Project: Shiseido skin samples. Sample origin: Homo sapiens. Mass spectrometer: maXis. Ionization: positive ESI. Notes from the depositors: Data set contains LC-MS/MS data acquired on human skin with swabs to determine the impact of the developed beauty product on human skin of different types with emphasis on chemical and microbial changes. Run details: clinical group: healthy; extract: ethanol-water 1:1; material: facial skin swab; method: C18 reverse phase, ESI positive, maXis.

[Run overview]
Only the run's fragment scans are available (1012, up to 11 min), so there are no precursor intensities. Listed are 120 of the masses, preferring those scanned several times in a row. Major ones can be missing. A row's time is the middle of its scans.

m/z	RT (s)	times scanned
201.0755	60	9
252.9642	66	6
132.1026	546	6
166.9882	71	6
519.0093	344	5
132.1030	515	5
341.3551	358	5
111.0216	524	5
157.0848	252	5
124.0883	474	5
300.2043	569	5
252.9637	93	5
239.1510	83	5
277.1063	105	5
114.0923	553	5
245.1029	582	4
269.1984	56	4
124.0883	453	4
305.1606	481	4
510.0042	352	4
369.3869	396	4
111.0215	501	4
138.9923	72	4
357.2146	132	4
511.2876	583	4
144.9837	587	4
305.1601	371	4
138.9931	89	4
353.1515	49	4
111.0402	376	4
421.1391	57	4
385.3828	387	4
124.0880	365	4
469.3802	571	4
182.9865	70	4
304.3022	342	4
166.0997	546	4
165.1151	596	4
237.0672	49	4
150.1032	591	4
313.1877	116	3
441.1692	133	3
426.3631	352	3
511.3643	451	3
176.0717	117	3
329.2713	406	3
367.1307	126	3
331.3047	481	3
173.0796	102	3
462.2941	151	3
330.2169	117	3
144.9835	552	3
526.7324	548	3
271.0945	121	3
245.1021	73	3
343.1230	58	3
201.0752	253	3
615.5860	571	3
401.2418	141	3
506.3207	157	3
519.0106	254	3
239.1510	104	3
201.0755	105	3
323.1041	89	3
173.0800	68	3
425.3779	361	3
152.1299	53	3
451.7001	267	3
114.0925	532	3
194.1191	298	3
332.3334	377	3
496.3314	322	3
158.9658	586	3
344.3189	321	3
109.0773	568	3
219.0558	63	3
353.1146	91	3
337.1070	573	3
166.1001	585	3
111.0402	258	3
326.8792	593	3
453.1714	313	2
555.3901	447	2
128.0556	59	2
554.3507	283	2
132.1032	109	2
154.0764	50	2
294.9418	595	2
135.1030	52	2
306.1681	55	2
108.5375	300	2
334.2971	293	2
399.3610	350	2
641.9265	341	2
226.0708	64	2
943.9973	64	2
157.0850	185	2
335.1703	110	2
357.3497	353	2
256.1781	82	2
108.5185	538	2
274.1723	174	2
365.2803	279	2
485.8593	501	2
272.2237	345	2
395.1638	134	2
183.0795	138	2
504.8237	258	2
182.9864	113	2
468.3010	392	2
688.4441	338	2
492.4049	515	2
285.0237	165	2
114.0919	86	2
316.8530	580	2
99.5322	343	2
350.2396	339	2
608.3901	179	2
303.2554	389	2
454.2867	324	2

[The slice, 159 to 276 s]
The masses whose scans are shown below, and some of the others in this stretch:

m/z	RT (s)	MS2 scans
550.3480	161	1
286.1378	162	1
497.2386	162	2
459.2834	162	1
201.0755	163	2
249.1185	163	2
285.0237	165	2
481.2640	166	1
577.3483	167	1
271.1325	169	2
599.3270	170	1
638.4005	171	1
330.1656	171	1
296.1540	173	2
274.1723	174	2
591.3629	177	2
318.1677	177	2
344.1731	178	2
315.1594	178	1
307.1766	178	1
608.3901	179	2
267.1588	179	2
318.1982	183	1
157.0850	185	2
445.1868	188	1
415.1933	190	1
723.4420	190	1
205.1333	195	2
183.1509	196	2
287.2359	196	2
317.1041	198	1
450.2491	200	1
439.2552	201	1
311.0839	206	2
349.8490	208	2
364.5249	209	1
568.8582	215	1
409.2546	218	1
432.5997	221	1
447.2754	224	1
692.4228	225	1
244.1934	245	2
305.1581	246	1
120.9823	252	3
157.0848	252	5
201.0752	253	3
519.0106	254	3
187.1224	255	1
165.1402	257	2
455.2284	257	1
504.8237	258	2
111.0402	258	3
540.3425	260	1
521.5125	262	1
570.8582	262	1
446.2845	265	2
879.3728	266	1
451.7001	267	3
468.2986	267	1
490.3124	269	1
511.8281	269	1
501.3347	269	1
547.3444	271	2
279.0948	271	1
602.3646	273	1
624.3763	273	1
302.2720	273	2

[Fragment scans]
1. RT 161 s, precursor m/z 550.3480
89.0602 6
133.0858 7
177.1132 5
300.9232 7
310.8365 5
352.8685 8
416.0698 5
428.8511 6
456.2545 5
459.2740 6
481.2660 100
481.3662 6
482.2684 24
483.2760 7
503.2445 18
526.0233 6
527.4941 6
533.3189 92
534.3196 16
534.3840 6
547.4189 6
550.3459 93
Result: Best ion formula, uncertain: C23H52NO13+. This scan alone may not settle the call.

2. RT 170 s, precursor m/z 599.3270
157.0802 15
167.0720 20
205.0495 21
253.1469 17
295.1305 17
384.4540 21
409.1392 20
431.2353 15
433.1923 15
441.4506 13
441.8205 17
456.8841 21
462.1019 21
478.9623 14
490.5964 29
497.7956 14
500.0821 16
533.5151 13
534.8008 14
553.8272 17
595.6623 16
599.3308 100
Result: Ion formula C25H52NaO14+; adduct and structure open. Another ion of the same compound would help confirm this. Some main peaks are unassigned, so the spectrum may be mixed.

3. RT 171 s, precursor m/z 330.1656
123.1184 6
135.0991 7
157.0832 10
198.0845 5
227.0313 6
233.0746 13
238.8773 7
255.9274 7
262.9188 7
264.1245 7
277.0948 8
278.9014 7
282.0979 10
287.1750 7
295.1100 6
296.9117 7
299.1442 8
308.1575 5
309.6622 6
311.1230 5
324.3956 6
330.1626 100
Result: Fragments with one fitting formula: 123.1184 C9H15+. No formula scored well. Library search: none.

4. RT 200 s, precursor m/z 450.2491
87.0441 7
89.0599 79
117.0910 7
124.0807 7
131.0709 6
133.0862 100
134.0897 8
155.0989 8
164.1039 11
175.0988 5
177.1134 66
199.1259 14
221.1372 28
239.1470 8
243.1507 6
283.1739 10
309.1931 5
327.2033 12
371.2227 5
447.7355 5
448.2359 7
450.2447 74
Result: Fragments with one fitting formula: 89.0599 C4H9O2+, 87.0441 C4H7O2+. Often a marker: 89.0599 (polyethylene glycol unit); isomers are possible. No formula scored well. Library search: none.

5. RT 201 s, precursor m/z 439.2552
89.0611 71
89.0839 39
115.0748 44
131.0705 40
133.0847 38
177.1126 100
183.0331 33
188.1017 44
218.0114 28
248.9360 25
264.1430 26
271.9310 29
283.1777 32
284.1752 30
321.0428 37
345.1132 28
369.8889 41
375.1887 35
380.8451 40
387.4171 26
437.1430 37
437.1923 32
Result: Fragments with one fitting formula: 89.0611 C4H9O2+. Often a marker: 89.0611 (polyethylene glycol unit); isomers are possible. No formula scored well. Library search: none.

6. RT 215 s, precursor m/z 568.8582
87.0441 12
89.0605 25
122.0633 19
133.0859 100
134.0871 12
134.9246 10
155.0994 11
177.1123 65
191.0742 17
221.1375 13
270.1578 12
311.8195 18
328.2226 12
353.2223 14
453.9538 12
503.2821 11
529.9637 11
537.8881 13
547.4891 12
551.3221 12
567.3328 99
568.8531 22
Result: Fragments with one fitting formula: 89.0605 C4H9O2+, 87.0441 C4H7O2+. Often a marker: 89.0605 (polyethylene glycol unit); isomers are possible. No formula scored well. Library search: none.

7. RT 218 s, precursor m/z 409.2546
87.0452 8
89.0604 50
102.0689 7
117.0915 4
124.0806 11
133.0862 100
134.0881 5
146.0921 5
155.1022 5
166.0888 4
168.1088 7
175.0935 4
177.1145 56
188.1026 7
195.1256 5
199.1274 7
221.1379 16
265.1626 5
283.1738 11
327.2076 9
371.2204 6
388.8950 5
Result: Fragments with one fitting formula: 89.0604 C4H9O2+, 87.0452 C4H7O2+. Often a marker: 89.0604 (polyethylene glycol unit); isomers are possible. No formula scored well. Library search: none.

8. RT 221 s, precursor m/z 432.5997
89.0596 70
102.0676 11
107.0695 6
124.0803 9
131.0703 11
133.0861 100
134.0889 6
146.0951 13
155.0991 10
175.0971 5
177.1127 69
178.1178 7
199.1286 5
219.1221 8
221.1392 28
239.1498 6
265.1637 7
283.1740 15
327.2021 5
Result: Fragments with one fitting formula: 107.0695 C4H11O3+, 89.0596 C4H9O2+. Often a marker: 89.0596 (polyethylene glycol unit); isomers are possible. No formula scored well. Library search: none.

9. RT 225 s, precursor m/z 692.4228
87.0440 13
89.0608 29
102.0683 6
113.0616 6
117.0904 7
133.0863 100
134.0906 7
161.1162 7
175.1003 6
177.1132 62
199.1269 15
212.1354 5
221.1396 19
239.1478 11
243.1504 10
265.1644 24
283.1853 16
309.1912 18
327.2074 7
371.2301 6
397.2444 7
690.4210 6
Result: Fragments with one fitting formula: 113.0616 C6H9O2+, 89.0608 C4H9O2+, 87.0440 C4H7O2+. Often a marker: 89.0608 (polyethylene glycol unit); isomers are possible. No formula scored well. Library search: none.

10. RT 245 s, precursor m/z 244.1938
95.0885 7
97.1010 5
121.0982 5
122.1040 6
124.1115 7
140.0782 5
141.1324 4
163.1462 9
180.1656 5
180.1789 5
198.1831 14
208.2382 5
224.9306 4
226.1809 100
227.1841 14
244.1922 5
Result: Ion C13H26NO3+, likely [M+H]+ of C13H25NO3; structure open. This scan alone may not settle the call. Confidence 0.93.
Annotated peaks:
- 97.1010 C7H13+
- 124.1115 C8H14N+
- 198.1831 C12H24NO+
- 226.1809 C13H24NO2+
- 244.1922 C13H26NO3+ precursor

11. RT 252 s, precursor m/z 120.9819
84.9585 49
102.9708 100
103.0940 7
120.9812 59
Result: Likely inorganic or metal-containing ion. Confidence 0.80.

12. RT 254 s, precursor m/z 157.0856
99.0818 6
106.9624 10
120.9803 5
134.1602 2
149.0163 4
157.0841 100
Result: Best ion formula, uncertain: C6H14NaO3+. This scan alone may not settle the call.

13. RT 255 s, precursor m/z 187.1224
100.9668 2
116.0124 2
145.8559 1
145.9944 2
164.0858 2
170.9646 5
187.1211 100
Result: Ion formula C10H16N2Na+; adduct and structure open. Another ion of the same compound would help confirm this.

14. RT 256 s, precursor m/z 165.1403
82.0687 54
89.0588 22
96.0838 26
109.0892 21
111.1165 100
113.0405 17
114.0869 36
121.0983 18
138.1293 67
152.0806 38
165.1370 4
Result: Best ion formula, uncertain: C10H17N2+. This scan alone may not settle the call. Some main peaks are unassigned, so the spectrum may be mixed.

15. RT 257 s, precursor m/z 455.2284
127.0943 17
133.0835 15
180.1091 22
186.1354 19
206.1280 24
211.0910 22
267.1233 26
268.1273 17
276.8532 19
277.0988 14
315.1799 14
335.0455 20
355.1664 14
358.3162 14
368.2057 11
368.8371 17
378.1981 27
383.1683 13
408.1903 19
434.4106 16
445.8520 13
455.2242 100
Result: Best ion formula, uncertain: C21H36NaO9+. Another ion of the same compound would help confirm this.

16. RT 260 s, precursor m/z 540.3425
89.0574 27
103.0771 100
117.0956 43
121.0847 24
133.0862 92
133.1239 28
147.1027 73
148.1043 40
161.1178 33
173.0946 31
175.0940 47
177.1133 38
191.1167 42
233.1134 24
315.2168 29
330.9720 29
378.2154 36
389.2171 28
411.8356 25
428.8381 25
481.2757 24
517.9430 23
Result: Fragments with one fitting formula: 133.1239 C7H17O2+, 121.0847 C5H13O3+, 103.0771 C5H11O2+. No formula scored well. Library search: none.

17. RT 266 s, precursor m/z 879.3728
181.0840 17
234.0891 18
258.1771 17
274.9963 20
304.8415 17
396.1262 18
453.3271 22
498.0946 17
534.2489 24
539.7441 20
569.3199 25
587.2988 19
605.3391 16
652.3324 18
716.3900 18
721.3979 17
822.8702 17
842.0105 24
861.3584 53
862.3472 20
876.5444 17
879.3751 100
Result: Neutral losses: NH3 to 862.3472, H2O to 861.3584. No formula scored well. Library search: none.

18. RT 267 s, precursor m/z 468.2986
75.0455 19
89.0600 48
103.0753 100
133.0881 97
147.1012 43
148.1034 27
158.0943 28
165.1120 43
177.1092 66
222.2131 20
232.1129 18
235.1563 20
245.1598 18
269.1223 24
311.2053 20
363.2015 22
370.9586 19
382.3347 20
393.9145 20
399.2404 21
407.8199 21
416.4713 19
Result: Fragments with one fitting formula: 89.0600 C4H9O2+, 75.0455 C3H7O2+. Often a marker: 89.0600 (polyethylene glycol unit); isomers are possible. No formula scored well. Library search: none.

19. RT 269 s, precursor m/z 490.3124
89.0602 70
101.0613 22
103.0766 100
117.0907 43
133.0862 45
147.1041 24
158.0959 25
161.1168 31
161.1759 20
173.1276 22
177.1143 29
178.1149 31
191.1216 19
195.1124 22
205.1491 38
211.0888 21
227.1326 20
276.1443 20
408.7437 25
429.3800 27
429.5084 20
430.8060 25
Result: Fragments with one fitting formula: 161.1759 C7H21N4+, 89.0602 C4H9O2+. Often a marker: 89.0602 (polyethylene glycol unit); isomers are possible. No formula scored well. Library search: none.

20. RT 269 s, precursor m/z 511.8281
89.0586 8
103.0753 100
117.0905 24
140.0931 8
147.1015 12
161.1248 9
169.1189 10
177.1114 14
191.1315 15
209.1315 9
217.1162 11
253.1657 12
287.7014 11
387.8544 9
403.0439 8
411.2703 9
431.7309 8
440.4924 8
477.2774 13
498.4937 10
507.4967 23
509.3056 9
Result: Fragments with one fitting formula: 89.0586 C4H9O2+. No formula scored well. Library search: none.

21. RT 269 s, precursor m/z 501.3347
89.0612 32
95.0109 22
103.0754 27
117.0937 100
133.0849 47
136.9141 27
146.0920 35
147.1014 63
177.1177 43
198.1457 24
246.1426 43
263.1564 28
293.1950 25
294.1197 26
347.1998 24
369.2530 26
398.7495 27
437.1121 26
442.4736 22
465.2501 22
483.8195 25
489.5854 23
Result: Fragments with one fitting formula: 89.0612 C4H9O2+. Often a marker: 89.0612 (polyethylene glycol unit); isomers are possible. No formula scored well. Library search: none.

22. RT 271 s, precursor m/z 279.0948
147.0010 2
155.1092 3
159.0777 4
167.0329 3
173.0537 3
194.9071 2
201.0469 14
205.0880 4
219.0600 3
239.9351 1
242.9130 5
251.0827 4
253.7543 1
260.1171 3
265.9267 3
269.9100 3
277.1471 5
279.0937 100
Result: [M+H]+ of C18H15OP; best candidate, uncertain: Triphenylphosphine oxide, O=P(c1ccccc1)(c1ccccc1)c1ccccc1.

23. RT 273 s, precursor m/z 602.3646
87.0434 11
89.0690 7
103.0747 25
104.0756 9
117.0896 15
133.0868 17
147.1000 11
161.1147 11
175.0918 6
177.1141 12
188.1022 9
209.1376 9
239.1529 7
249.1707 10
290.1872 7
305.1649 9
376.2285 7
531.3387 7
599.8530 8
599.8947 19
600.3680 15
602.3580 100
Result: Fragments with one fitting formula: 87.0434 C4H7O2+. No formula scored well. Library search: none.

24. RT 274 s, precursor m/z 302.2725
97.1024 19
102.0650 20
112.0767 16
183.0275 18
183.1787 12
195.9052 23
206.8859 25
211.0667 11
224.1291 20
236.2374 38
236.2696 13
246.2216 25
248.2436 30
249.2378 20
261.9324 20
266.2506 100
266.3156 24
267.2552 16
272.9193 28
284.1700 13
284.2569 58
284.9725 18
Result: Best ion formula, uncertain: C17H36NO3+. This scan alone may not settle the call.

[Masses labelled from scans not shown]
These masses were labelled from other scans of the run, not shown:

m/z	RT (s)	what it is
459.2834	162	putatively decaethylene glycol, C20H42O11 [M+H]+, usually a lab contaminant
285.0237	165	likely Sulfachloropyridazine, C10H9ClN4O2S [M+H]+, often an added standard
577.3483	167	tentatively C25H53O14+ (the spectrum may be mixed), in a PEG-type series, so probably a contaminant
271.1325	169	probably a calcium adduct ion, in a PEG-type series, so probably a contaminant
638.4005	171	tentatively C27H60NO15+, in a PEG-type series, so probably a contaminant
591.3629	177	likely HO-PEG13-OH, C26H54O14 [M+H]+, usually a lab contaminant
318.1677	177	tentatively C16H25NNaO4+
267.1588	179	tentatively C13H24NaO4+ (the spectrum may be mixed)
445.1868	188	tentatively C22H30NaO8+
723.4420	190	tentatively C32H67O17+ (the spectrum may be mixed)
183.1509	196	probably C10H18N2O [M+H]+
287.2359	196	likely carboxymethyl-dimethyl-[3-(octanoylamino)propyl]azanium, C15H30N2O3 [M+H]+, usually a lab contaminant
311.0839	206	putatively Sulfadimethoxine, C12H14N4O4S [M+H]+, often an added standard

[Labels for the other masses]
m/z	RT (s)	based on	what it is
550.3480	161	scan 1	tentatively C23H52NO13+, in a PEG-type series, so probably a contaminant
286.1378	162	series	likely an ethoxylated polymer, in a series with steps of C2H4O
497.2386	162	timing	probably [M+K]+ of the molecule that gives 459.2834 (putatively decaethylene glycol), usually a lab contaminant
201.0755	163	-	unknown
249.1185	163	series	likely an ethoxylated polymer, in a series with steps of C2H4O
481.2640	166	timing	probably [M+Na]+ of the molecule that gives 459.2834 (putatively decaethylene glycol), usually a lab contaminant
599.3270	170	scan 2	probably C25H52NaO14+ (the spectrum may be mixed)
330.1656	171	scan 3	unknown
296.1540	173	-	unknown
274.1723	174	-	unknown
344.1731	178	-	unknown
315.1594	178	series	likely an ethoxylated polymer, in a series with steps of C2H4O
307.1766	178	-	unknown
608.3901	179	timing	probably [M+NH4]+ of the molecule that gives 591.3629 (likely HO-PEG13-OH), usually a lab contaminant
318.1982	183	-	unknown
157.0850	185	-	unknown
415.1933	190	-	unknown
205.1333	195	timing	probably [M+Na]+ of the molecule that gives 183.1509 (C10H18N2O)
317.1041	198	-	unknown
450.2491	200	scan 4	unknown
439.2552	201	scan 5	unknown
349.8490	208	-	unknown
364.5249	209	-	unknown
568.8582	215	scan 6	unknown
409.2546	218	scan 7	unknown
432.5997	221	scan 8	unknown
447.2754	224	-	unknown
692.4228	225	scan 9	unknown
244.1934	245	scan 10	probably C13H25NO3 [M+H]+
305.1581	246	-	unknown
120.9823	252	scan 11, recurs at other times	probably an inorganic or metal-containing ion (perhaps background, or a peak's tail)
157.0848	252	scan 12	tentatively C6H14NaO3+
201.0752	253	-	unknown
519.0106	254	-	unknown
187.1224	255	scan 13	probably C10H16N2Na+
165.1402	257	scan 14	tentatively C10H17N2+ (the spectrum may be mixed)
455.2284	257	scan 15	tentatively C21H36NaO9+
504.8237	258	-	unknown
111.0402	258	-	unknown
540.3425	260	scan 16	unknown
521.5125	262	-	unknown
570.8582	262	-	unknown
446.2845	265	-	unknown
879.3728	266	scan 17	unknown
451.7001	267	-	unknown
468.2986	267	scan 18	unknown
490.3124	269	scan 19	unknown
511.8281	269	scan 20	unknown
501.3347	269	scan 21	unknown
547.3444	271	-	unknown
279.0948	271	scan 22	tentatively Triphenylphosphine oxide, C18H15OP [M+H]+, usually a lab contaminant
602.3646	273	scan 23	unknown
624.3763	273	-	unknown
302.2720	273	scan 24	tentatively C17H36NO3+

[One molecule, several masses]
- At 162 s, 3 masses probably come from one molecule, putatively decaethylene glycol (C20H42O11), usually a lab contaminant: 459.2834 [M+H]+, 481.2640 [M+Na]+ and 497.2386 [M+K]+.
- At 177 s, 2 masses probably come from one molecule, likely HO-PEG13-OH (C26H54O14), usually a lab contaminant: 591.3629 [M+H]+ and 608.3901 [M+NH4]+.
- At 196 s, 2 masses probably come from one molecule, C10H18N2O: 183.1509 [M+H]+ and 205.1333 [M+Na]+.